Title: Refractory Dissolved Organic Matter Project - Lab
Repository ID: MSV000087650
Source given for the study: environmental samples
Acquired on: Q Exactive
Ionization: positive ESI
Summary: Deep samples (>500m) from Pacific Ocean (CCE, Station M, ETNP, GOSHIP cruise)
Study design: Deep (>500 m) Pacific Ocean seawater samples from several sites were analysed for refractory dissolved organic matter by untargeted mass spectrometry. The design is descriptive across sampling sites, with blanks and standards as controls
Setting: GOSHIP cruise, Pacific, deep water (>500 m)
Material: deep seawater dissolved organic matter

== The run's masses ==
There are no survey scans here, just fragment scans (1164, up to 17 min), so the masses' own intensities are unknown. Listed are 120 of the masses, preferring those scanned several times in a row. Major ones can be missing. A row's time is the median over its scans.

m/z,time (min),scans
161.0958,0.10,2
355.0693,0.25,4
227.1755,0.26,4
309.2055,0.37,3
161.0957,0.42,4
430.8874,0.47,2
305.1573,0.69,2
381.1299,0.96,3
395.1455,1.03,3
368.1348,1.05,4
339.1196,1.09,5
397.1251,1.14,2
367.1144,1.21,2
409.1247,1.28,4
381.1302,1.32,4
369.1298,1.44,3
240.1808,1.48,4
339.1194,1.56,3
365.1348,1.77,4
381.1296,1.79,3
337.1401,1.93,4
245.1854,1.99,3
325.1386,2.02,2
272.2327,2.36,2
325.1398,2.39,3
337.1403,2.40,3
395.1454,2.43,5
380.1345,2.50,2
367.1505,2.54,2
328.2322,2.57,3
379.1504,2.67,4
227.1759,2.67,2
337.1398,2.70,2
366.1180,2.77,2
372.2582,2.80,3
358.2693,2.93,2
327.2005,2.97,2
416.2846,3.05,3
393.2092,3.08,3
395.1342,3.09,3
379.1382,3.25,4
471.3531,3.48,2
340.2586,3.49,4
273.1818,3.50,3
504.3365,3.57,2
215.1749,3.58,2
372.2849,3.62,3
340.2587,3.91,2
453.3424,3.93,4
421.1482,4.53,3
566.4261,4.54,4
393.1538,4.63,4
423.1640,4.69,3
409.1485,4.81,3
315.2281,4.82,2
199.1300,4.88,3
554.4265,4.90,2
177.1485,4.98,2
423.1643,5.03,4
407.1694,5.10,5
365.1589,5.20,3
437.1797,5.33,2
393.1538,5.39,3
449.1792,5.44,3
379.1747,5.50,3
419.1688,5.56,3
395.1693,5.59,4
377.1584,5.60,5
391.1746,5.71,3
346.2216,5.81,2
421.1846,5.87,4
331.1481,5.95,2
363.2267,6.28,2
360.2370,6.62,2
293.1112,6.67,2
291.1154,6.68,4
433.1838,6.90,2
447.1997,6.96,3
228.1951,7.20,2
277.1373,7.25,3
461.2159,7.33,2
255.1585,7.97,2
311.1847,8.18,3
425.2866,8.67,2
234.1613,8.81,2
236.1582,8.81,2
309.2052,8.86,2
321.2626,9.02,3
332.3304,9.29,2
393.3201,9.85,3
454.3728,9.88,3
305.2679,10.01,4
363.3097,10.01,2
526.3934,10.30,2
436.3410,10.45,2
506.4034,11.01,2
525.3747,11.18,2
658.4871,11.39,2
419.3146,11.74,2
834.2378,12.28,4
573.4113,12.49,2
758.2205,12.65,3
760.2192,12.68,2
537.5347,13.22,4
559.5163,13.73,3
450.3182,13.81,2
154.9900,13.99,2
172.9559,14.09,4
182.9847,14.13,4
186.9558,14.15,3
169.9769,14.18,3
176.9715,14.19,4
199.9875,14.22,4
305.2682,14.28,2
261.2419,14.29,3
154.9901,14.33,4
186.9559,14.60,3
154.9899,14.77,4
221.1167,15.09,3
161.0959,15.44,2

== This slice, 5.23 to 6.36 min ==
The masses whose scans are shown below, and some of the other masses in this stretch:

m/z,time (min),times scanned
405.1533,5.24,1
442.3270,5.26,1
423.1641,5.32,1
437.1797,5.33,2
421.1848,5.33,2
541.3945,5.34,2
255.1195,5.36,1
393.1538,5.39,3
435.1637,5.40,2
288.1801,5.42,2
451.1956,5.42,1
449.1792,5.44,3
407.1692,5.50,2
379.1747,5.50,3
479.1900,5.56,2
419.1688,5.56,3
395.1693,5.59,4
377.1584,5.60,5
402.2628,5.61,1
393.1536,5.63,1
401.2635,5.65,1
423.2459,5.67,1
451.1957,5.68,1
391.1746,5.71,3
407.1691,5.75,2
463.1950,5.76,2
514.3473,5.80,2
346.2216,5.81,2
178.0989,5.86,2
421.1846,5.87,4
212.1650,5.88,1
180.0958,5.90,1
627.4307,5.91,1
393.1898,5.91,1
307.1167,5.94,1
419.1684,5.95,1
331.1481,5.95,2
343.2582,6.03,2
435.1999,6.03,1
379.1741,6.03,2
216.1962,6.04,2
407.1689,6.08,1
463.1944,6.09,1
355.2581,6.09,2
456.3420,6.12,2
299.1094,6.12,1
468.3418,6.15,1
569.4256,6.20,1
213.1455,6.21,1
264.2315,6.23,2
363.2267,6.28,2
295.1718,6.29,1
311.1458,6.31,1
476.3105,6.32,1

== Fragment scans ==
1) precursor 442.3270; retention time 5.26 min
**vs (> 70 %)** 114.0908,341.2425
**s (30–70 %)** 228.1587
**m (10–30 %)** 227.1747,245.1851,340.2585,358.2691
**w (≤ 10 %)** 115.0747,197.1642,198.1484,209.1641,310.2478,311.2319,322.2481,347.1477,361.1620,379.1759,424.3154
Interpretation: C23H44N3O5+; most likely C23H43N3O5 as [M+H]+. No structure assigned. Confidence 0.81.
Fragment ions:
114.0908: C6H12NO+
197.1642: C11H21N2O+
198.1484: C11H20NO2+
209.1641: C12H21N2O+
227.1747: C12H23N2O2+
228.1587: C12H22NO3+
245.1851: C12H25N2O3+
310.2478: C17H32N3O2+
311.2319: C17H31N2O3+
322.2481: C18H32N3O2+
340.2585: C18H34N3O3+
341.2425: C18H33N2O4+
358.2691: C18H36N3O4+ (loss of C5H8O)
424.3154: C23H42N3O4+ (loss of H2O)

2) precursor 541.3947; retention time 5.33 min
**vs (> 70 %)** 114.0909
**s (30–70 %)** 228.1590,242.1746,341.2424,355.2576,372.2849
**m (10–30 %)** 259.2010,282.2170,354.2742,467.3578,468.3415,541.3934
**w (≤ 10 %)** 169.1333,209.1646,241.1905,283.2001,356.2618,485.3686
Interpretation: C28H53N4O6+; most likely C28H52N4O6 as [M+H]+. No structure assigned. Confidence 1.00. Likely class: Fatty Acyls.
Structure candidates for C28H52N4O6 [M+H]+, most likely first:
CCC(=O)NCCCCCC(=O)NCCCCCC(=O)NCCCCCC(=O)NCCCCCC(=O)OC (in silico) (10%)
other (90%)
Fragment ions:
114.0909: C6H12NO+
169.1333: C9H17N2O+
209.1646: C12H21N2O+
228.1590: C12H22NO3+
241.1905: C13H25N2O2+
242.1746: C13H24NO3+
259.2010: C13H27N2O3+
282.2170: C15H28N3O2+
283.2001: C15H27N2O3+
341.2424: C18H33N2O4+
354.2742: C19H36N3O3+
355.2576: C19H35N2O4+
372.2849: C19H38N3O4+
467.3578: C25H47N4O4+ (loss of C3H6O2)
468.3415: C25H46N3O5+ (loss of C3H7NO)
541.3934: precursor

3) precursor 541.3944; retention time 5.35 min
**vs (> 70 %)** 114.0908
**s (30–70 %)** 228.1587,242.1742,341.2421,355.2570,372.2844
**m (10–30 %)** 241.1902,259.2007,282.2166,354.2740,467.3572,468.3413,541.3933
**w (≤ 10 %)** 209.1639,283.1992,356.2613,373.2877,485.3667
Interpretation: C28H53N4O6+; most likely C28H52N4O6 as [M+H]+. No structure assigned. Confidence 1.00. Likely class: Fatty Acyls.
Structure candidates for C28H52N4O6 [M+H]+, most likely first:
CCC(=O)NCCCCCC(=O)NCCCCCC(=O)NCCCCCC(=O)NCCCCCC(=O)OC (in silico) (10%)
other (90%)
Fragment ions:
114.0908: C6H12NO+
209.1639: C12H21N2O+
228.1587: C12H22NO3+
241.1902: C13H25N2O2+
242.1742: C13H24NO3+
259.2007: C13H27N2O3+
282.2166: C15H28N3O2+
341.2421: C18H33N2O4+
354.2740: C19H36N3O3+
355.2570: C19H35N2O4+
372.2844: C19H38N3O4+
467.3572: C25H47N4O4+ (loss of C3H6O2)
468.3413: C25H46N3O5+ (loss of C3H7NO)
485.3667: C25H49N4O5+ (loss of C3H4O)
541.3933: precursor

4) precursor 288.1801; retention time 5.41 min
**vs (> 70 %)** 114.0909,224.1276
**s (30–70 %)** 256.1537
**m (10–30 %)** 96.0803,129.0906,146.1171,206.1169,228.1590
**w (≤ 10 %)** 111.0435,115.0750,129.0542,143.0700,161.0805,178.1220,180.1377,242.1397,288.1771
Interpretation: C14H26NO5+; most likely C14H25NO5 as [M+H]+. No structure assigned. Confidence 1.00. Likely class: Fatty Acyls.
Structure candidates for C14H25NO5 [M+H]+, most likely first:
COC(=O)CCCCCNC(=O)CCCCCC(=O)O (in silico) (10%)
COC(=O)CCCCCNC(=O)CCCCC(=O)OC (in silico) (5%)
other (85%)
Fragment ions:
96.0803: C6H10N+
114.0909: C6H12NO+
129.0542: C6H9O3+
129.0906: C7H13O2+
143.0700: C7H11O3+
146.1171: C7H16NO2+
161.0805: C7H13O4+
180.1377: C11H18NO+
206.1169: C12H16NO2+
224.1276: C12H18NO3+
228.1590: C12H22NO3+ (loss of C2H4O2)
256.1537: C13H22NO4+ (loss of CH4O)
288.1771: precursor

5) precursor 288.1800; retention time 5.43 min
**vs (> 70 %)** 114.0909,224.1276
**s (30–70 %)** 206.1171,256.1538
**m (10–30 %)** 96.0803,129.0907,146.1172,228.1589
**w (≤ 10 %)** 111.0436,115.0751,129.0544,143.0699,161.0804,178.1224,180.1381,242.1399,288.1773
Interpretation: C14H26NO5+; most likely C14H25NO5 as [M+H]+. No structure assigned. Confidence 1.00. Likely class: Fatty Acyls.
Structure candidates for C14H25NO5 [M+H]+, most likely first:
COC(=O)CCCCCNC(=O)CCCCCC(=O)O (in silico) (10%)
COC(=O)CCCCCNC(=O)CCCCC(=O)OC (in silico) (5%)
other (85%)
Fragment ions:
96.0803: C6H10N+
114.0909: C6H12NO+
129.0544: C6H9O3+
129.0907: C7H13O2+
143.0699: C7H11O3+
146.1172: C7H16NO2+
161.0804: C7H13O4+
180.1381: C11H18NO+
206.1171: C12H16NO2+
224.1276: C12H18NO3+
228.1589: C12H22NO3+ (loss of C2H4O2)
256.1538: C13H22NO4+ (loss of CH4O)
288.1773: precursor

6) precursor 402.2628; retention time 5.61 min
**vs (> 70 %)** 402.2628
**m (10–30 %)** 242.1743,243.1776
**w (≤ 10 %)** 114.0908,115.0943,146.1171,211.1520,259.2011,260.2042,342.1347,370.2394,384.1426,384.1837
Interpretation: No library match. Formula: undetermined. Low-mass fragments fit 146.1171 C7H16NO2+, 114.0908 C6H12NO+.

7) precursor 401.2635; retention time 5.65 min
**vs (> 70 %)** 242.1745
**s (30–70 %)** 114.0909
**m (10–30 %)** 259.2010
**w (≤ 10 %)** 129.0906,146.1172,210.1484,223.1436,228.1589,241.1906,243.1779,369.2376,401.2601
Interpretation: C20H37N2O6+; most likely C20H36N2O6 as [M+H]+. No structure assigned. Confidence 0.99. Likely class: Fatty Acyls.
Structure candidates for C20H36N2O6 [M+H]+, most likely first:
COC(=O)CCCCCNC(=O)CCCCCNC(=O)CCCCC(=O)OC (in silico) (14%)
other (86%)
Fragment ions:
114.0909: C6H12NO+
146.1172: C7H16NO2+
241.1906: C13H25N2O2+
242.1745: C13H24NO3+
259.2010: C13H27N2O3+
369.2376: C19H33N2O5+ (loss of CH4O)
401.2601: precursor

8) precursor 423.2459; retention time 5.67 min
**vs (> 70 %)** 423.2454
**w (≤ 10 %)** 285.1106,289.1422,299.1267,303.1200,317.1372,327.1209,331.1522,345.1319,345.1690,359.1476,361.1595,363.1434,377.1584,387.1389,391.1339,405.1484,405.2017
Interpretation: Appears at about the same time as scan 7, and together they fit one molecule, C20H36N2O6, as [M+H]+ there and [M+Na]+ here. So this ion is probably C20H36N2NaO6+.

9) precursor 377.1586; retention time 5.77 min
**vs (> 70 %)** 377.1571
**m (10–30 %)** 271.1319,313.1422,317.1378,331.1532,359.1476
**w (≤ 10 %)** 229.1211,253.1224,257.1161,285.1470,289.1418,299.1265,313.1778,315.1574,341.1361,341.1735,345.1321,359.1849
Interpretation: Ion formula C20H25O7+; adduct and structure open. Confidence 0.99.
Fragment ions:
229.1211: C15H17O2+
257.1161: C16H17O3+
271.1319: C17H19O3+
285.1470: C18H21O3+ (loss of C2H4O4)
289.1418: C17H21O4+ (loss of C3H4O3)
299.1265: C18H19O4+ (loss of C2H6O3)
313.1422: C19H21O4+ (loss of CH2O2 + H2O)
315.1574: C19H23O4+ (loss of CH2O3)
317.1378: C18H21O5+ (loss of C2H4O2)
331.1532: C19H23O5+ (loss of CH2O2)
341.1361: C20H21O5+ (loss of 2 H2O)
345.1321: C19H21O6+ (loss of CH4O)
359.1476: C20H23O6+ (loss of H2O)
377.1571: precursor

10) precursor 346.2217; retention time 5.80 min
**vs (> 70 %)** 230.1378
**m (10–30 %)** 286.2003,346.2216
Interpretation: C17H32NO6+; most likely C17H31NO6 as [M+H]+. No structure assigned. Confidence 0.72. Likely class: Carboxylic acids and derivatives.
Fragment ions:
230.1378: C11H20NO4+
286.2003: C15H28NO4+ (loss of C2H4O2)
346.2216: precursor

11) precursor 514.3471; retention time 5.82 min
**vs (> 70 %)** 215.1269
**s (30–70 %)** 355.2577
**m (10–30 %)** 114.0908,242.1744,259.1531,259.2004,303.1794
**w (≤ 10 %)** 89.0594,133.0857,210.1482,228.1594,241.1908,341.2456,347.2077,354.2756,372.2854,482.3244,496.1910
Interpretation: Tentatively COC(=O)CCCCCNC(=O)CCCCCNC(=O)CCCCCNC(=O)CCCCC(=O)OC (C26H47N3O7, [M+H]+). Confidence 0.52. Likely class: Fatty Acyls.
Structure candidates for C26H47N3O7 [M+H]+, most likely first:
COC(=O)CCCCCNC(=O)CCCCCNC(=O)CCCCCNC(=O)CCCCC(=O)OC (52%)
other (48%)
Fragment ions:
114.0908: C6H12NO+
210.1482: C12H20NO2+
215.1269: C11H19O4+
241.1908: C13H25N2O2+
242.1744: C13H24NO3+
259.1531: C13H23O5+
259.2004: C13H27N2O3+
303.1794: C15H27O6+
341.2456: C23H33O2+
355.2577: C19H35N2O4+

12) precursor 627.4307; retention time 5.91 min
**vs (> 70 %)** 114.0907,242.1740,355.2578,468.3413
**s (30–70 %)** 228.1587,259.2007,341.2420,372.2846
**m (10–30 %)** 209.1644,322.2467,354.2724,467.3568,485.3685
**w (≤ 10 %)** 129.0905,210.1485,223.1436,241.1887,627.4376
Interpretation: Tentatively COC(=O)CCCCCNC(=O)CCCCCNC(=O)CCCCCNC(=O)CCCCCNC(=O)CCCCC(=O)OC (C32H58N4O8, [M+H]+). Confidence 0.56. Likely class: Fatty Acyls.
Structure candidates for C32H58N4O8 [M+H]+, most likely first:
COC(=O)CCCCCNC(=O)CCCCCNC(=O)CCCCCNC(=O)CCCCCNC(=O)CCCCC(=O)OC (56%)
other (44%)
Fragment ions:
114.0907: C6H12NO+
129.0905: C7H13O2+
209.1644: C12H21N2O+
210.1485: C12H20NO2+
223.1436: C12H19N2O2+
228.1587: C12H22NO3+
242.1740: C13H24NO3+
259.2007: C13H27N2O3+
322.2467: C18H32N3O2+
341.2420: C18H33N2O4+
354.2724: C19H36N3O3+
355.2578: C19H35N2O4+
372.2846: C19H38N3O4+
468.3413: C25H46N3O5+
485.3685: C25H49N4O5+

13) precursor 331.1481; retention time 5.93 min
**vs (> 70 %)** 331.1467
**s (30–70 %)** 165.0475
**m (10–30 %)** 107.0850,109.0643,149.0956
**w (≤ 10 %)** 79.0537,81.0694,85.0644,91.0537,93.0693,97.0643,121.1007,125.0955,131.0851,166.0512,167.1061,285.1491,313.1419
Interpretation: Best ion formula, uncertain: C18H23N2O2S+. Confidence 0.65.
Fragment ions:
107.0850: C8H11+
109.0643: C7H9O+
121.1007: C9H13+
131.0851: C10H11+
149.0956: C10H13O+
165.0475: C8H9N2S+
167.1061: C10H15O2+
331.1467: precursor

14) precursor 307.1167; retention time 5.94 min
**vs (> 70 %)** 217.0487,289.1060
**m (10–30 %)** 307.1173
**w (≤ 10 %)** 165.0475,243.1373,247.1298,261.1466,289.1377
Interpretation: C16H19O6+; most likely C16H18O6 as [M+H]+. No structure assigned. Confidence 0.93.
Fragment ions:
217.0487: C12H9O4+ (loss of C4H10O2)
289.1060: C16H17O5+ (loss of H2O)
307.1173: precursor

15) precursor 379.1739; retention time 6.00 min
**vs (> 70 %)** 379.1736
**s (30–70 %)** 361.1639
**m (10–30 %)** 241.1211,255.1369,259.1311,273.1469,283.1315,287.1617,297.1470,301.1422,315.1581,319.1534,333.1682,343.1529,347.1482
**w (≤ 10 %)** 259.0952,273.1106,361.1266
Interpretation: C20H27O7+; most likely C20H26O7 as [M+H]+. No structure assigned. Confidence 0.97.
Fragment ions:
241.1211: C16H17O2+
255.1369: C17H19O2+
259.0952: C15H15O4+
259.1311: C16H19O3+
273.1106: C16H17O4+
273.1469: C17H21O3+
283.1315: C18H19O3+
297.1470: C19H21O3+
301.1422: C18H21O4+ (loss of C2H6O3)
315.1581: C19H23O4+ (loss of CH2O2 + H2O)
319.1534: C18H23O5+ (loss of C2H4O2)
333.1682: C19H25O5+ (loss of CH2O2)
343.1529: C20H23O5+ (loss of 2 H2O)
347.1482: C19H23O6+ (loss of CH4O)
361.1639: C20H25O6+ (loss of H2O)
379.1736: precursor

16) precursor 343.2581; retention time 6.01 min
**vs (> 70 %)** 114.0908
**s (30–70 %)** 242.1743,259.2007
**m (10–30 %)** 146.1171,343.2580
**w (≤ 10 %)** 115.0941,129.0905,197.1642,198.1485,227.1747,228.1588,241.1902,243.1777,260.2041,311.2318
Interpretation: C18H35N2O4+; most likely C18H34N2O4 as [M+H]+. No structure assigned. Confidence 0.99. Likely class: Fatty Acyls.
Fragment ions:
114.0908: C6H12NO+
129.0905: C7H13O2+
146.1171: C7H16NO2+
197.1642: C11H21N2O+
228.1588: C12H22NO3+
241.1902: C13H25N2O2+
242.1743: C13H24NO3+
259.2007: C13H27N2O3+ (loss of C5H8O)
343.2580: precursor

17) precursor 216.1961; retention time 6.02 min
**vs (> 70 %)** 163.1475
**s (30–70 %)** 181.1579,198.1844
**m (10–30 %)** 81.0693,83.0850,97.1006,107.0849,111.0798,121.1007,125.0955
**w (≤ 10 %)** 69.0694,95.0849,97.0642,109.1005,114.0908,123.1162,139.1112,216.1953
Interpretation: Ion formula C12H26NO2+; adduct and structure open. Confidence 1.00.
Fragment ions:
69.0694: C5H9+
81.0693: C6H9+
83.0850: C6H11+
95.0849: C7H11+
97.0642: C6H9O+
97.1006: C7H13+
107.0849: C8H11+
109.1005: C8H13+
111.0798: C7H11O+
114.0908: C6H12NO+
121.1007: C9H13+
123.1162: C9H15+
139.1112: C9H15O+
163.1475: C12H19+ (loss of 2 H2O + NH3)
181.1579: C12H21O+ (loss of H2O + NH3)
198.1844: C12H24NO+ (loss of H2O)
216.1953: precursor

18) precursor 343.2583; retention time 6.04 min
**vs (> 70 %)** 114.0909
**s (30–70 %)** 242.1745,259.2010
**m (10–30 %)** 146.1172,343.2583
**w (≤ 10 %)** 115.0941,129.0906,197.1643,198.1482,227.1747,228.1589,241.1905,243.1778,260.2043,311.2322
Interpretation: C18H35N2O4+; most likely C18H34N2O4 as [M+H]+. No structure assigned. Confidence 0.99. Likely class: Fatty Acyls.
Fragment ions:
114.0909: C6H12NO+
129.0906: C7H13O2+
146.1172: C7H16NO2+
197.1643: C11H21N2O+
228.1589: C12H22NO3+
241.1905: C13H25N2O2+
242.1745: C13H24NO3+
259.2010: C13H27N2O3+ (loss of C5H8O)
343.2583: precursor

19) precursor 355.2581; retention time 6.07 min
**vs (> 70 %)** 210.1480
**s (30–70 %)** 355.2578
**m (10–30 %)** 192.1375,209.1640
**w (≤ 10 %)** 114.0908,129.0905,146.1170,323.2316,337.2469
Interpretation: Ion formula C19H35N2O4+; adduct and structure open. Confidence 0.99.
Fragment ions:
129.0905: C7H13O2+
146.1170: C7H16NO2+
192.1375: C12H18NO+
209.1640: C12H21N2O+
210.1480: C12H20NO2+
355.2578: precursor

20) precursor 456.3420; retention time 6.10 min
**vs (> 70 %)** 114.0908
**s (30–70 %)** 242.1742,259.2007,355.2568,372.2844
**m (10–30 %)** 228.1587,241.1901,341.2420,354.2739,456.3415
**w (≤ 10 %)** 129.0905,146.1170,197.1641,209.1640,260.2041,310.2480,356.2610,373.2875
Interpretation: C24H46N3O5+; most likely C24H45N3O5 as [M+H]+. No structure assigned. Confidence 0.97. Likely class: Fatty Acyls.
Fragment ions:
114.0908: C6H12NO+
129.0905: C7H13O2+
146.1170: C7H16NO2+
197.1641: C11H21N2O+
209.1640: C12H21N2O+
228.1587: C12H22NO3+
241.1901: C13H25N2O2+
242.1742: C13H24NO3+
259.2007: C13H27N2O3+
310.2480: C17H32N3O2+
341.2420: C18H33N2O4+
354.2739: C19H36N3O3+
355.2568: C19H35N2O4+
372.2844: C19H38N3O4+ (loss of C5H8O)
456.3415: precursor

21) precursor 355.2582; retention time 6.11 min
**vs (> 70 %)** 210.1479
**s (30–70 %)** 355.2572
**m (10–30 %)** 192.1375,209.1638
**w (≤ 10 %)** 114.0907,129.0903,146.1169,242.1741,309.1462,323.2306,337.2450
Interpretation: Ion formula C19H35N2O4+; adduct and structure open. Confidence 0.99.
Fragment ions:
114.0907: C6H12NO+
129.0903: C7H13O2+
146.1169: C7H16NO2+
192.1375: C12H18NO+
209.1638: C12H21N2O+
210.1479: C12H20NO2+
242.1741: C13H24NO3+
355.2572: precursor

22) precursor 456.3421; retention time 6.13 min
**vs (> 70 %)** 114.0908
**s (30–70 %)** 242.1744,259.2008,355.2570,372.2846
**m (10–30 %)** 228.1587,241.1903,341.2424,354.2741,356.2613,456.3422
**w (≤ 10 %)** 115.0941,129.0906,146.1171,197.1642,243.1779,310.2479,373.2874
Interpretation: C24H46N3O5+; most likely C24H45N3O5 as [M+H]+. No structure assigned. Confidence 0.97. Likely class: Fatty Acyls.
Fragment ions:
114.0908: C6H12NO+
129.0906: C7H13O2+
146.1171: C7H16NO2+
197.1642: C11H21N2O+
228.1587: C12H22NO3+
241.1903: C13H25N2O2+
242.1744: C13H24NO3+
259.2008: C13H27N2O3+
310.2479: C17H32N3O2+
341.2424: C18H33N2O4+
354.2741: C19H36N3O3+
355.2570: C19H35N2O4+
372.2846: C19H38N3O4+ (loss of C5H8O)
456.3422: precursor

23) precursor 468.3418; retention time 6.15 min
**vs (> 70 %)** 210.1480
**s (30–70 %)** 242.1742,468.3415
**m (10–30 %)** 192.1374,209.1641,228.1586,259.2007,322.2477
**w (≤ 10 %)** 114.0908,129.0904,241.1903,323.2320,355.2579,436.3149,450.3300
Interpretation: Best ion formula, uncertain: C25H46N3O5+. Confidence 0.89.
Fragment ions:
114.0908: C6H12NO+
129.0904: C7H13O2+
192.1374: C12H18NO+
209.1641: C12H21N2O+
210.1480: C12H20NO2+
228.1586: C12H22NO3+
241.1903: C13H25N2O2+
242.1742: C13H24NO3+
259.2007: C13H27N2O3+
322.2477: C18H32N3O2+
323.2320: C18H31N2O3+
436.3149: C24H42N3O4+ (loss of CH4O)
468.3415: precursor

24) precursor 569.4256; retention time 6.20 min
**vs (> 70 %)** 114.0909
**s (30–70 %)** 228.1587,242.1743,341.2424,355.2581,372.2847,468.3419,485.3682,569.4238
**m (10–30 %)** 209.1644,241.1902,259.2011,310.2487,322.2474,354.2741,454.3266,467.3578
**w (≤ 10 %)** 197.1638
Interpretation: C30H57N4O6+; most likely C30H56N4O6 as [M+H]+. No structure assigned. Confidence 0.98. Likely class: Fatty Acyls.
Structure candidates for C30H56N4O6 [M+H]+, most likely first:
CCCCC(=O)NCCCCCC(=O)NCCCCCC(=O)NCCCCCC(=O)NCCCCCC(=O)OC (in silico) (14%)
other (86%)
Fragment ions:
114.0909: C6H12NO+
197.1638: C11H21N2O+
209.1644: C12H21N2O+
228.1587: C12H22NO3+
241.1902: C13H25N2O2+
242.1743: C13H24NO3+
259.2011: C13H27N2O3+
322.2474: C18H32N3O2+
341.2424: C18H33N2O4+
354.2741: C19H36N3O3+
355.2581: C19H35N2O4+
372.2847: C19H38N3O4+
467.3578: C25H47N4O4+
468.3419: C25H46N3O5+
485.3682: C25H49N4O5+ (loss of C5H8O)
569.4238: precursor

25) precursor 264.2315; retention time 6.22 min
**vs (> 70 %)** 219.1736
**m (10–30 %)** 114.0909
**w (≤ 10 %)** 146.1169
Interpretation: C17H30NO+; most likely C17H29NO as [M+H]+. No structure assigned. Confidence 0.86.
Structure candidates for C17H29NO [M+H]+, most likely first:
CN(C)Cc1cc(C(C)(C)C)c(O)c(C(C)(C)C)c1 (22%)
2,4-ditert-butyl-6-[(dimethylamino)methyl]phenol, CN(C)Cc1cc(C(C)(C)C)cc(C(C)(C)C)c1O (6%)
2,6-ditert-butyl-4-(ethylaminomethyl)phenol, CCNCc1cc(C(C)(C)C)c(O)c(C(C)(C)C)c1 (5%)
other (67%)
Fragment ions:
114.0909: C6H12NO+
219.1736: C15H23O+ (loss of C2H7N)

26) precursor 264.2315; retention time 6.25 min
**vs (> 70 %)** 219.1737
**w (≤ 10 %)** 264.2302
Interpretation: Ion formula C17H30NO+; adduct and structure open. Confidence 0.95.
Fragment ions:
219.1737: C15H23O+ (loss of C2H7N)
264.2302: precursor

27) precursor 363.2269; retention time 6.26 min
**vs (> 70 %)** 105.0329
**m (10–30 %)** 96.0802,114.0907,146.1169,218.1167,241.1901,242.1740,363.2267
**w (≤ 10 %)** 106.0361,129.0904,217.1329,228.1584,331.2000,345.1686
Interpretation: C20H31N2O4+; most likely C20H30N2O4 as [M+H]+. No structure assigned. Confidence 1.00. Likely class: Benzene and substituted derivatives.
Structure candidates for C20H30N2O4 [M+H]+, most likely first:
COC(=O)CCCCCNC(=O)CCCCCNC(=O)c1ccccc1 (in silico) (10%)
other (90%)
Fragment ions:
96.0802: C6H10N+
105.0329: C7H5O+
114.0907: C6H12NO+
129.0904: C7H13O2+
146.1169: C7H16NO2+
217.1329: C13H17N2O+
218.1167: C13H16NO2+
228.1584: C12H22NO3+
241.1901: C13H25N2O2+
242.1740: C13H24NO3+
363.2267: precursor

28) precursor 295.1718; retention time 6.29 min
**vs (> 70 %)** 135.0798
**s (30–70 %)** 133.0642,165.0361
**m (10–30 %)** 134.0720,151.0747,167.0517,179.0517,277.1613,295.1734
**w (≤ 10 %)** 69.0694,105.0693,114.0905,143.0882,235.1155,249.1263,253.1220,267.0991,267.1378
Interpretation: Best ion formula, uncertain: C17H27O2S+. Confidence 0.79.
Fragment ions:
105.0693: C8H9+
133.0642: C9H9O+
134.0720: C9H10O+•
135.0798: C9H11O+
143.0882: C8H15S+
151.0747: C9H11O2+
165.0361: C9H9OS+
167.0517: C9H11OS+
179.0517: C10H11OS+
277.1613: C17H25OS+ (loss of H2O)
295.1734: precursor

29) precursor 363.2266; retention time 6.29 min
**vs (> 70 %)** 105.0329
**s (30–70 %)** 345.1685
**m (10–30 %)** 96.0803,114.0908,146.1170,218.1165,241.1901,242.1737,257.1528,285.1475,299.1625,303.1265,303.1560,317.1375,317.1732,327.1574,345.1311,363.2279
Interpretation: Best ion formula, uncertain: C20H31N2O4+. Confidence 0.63.
Fragment ions:
96.0803: C6H10N+
105.0329: C7H5O+
114.0908: C6H12NO+
146.1170: C7H16NO2+
218.1165: C13H16NO2+
241.1901: C13H25N2O2+
242.1737: C13H24NO3+
257.1528: C17H21O2+
285.1475: C18H21O3+
299.1625: C19H23O3+
317.1732: C19H25O4+ (loss of CH6N2)
363.2279: precursor

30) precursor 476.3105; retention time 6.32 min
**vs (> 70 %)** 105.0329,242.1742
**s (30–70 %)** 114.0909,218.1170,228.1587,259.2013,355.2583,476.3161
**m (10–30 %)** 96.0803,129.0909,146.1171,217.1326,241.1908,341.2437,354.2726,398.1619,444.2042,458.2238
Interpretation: C26H42N3O5+; most likely C26H41N3O5 as [M+H]+. No structure assigned. Confidence 0.99.
Structure candidates for C26H41N3O5 [M+H]+, most likely first:
COC(=O)CCCCCNC(=O)CCCCCNC(=O)CCCCCNC(=O)c1ccccc1 (in silico) (23%)
other (77%)
Fragment ions:
96.0803: C6H10N+
105.0329: C7H5O+
114.0909: C6H12NO+
129.0909: C7H13O2+
146.1171: C7H16NO2+
217.1326: C13H17N2O+
218.1170: C13H16NO2+
228.1587: C12H22NO3+
241.1908: C13H25N2O2+
242.1742: C13H24NO3+
259.2013: C13H27N2O3+
341.2437: C21H31N3O+•
354.2726: C19H36N3O3+
355.2583: C19H35N2O4+

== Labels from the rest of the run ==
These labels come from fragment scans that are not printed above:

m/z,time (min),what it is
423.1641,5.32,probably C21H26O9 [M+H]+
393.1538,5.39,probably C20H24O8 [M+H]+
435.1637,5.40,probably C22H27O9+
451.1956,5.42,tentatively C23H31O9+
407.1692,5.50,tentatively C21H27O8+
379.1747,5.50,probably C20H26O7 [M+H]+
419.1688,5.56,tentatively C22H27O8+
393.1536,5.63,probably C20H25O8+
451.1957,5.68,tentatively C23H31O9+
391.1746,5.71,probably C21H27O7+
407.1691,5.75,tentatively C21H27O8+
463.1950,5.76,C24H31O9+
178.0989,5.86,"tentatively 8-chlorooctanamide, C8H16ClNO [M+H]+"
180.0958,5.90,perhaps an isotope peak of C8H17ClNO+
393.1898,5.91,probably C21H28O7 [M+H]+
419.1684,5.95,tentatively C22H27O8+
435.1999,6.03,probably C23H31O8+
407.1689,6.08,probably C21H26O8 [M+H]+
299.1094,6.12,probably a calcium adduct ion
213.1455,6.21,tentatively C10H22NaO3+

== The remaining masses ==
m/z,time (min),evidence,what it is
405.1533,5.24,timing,probably [M+H-H2O]+ of the molecule that gives 423.1641 (C21H26O9)
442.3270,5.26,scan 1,probably C23H43N3O5 [M+H]+
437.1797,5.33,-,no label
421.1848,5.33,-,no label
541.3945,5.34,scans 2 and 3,probably C28H52N4O6 [M+H]+
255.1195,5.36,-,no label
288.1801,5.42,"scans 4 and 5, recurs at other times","probably C14H25NO5 [M+H]+ (perhaps background, or a peak's tail)"
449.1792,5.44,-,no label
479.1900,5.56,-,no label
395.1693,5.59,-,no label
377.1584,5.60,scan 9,C20H25O7+
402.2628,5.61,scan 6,no label
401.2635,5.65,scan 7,probably C20H36N2O6 [M+H]+
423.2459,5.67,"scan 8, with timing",probably [M+Na]+ of the molecule that gives 401.2635 (C20H36N2O6)
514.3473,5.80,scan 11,"tentatively COC(=O)CCCCCNC(=O)CCCCCNC(=O)CCCCCNC(=O)CCCCC(=O)OC, C26H47N3O7 [M+H]+, usually a lab contaminant"
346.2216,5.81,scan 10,probably C17H31NO6 [M+H]+
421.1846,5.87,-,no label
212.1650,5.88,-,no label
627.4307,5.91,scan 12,"tentatively COC(=O)CCCCCNC(=O)CCCCCNC(=O)CCCCCNC(=O)CCCCCNC(=O)CCCCC(=O)OC, C32H58N4O8 [M+H]+, usually a lab contaminant"
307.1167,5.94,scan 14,probably C16H18O6 [M+H]+
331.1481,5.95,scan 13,tentatively C18H23N2O2S+
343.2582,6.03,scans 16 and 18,probably C18H34N2O4 [M+H]+
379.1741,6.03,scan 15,probably C20H26O7 [M+H]+
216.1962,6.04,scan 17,C12H26NO2+
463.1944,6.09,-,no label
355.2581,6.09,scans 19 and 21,C19H35N2O4+
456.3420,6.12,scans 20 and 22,probably C24H45N3O5 [M+H]+
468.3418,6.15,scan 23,tentatively C25H46N3O5+
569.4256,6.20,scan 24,probably C30H56N4O6 [M+H]+
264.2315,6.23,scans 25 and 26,probably C17H29NO [M+H]+
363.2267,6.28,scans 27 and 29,probably C20H30N2O4 [M+H]+
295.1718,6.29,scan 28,tentatively C17H27O2S+
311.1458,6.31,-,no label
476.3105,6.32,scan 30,probably C26H41N3O5 [M+H]+

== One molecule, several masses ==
- At 5.32 min, 2 masses probably come from one molecule, C21H26O9: 423.1641 [M+H]+ and 405.1533 [M+H-H2O]+.
- At 5.65 min, 2 masses probably come from one molecule, C20H36N2O6: 401.2635 [M+H]+ and 423.2459 [M+Na]+.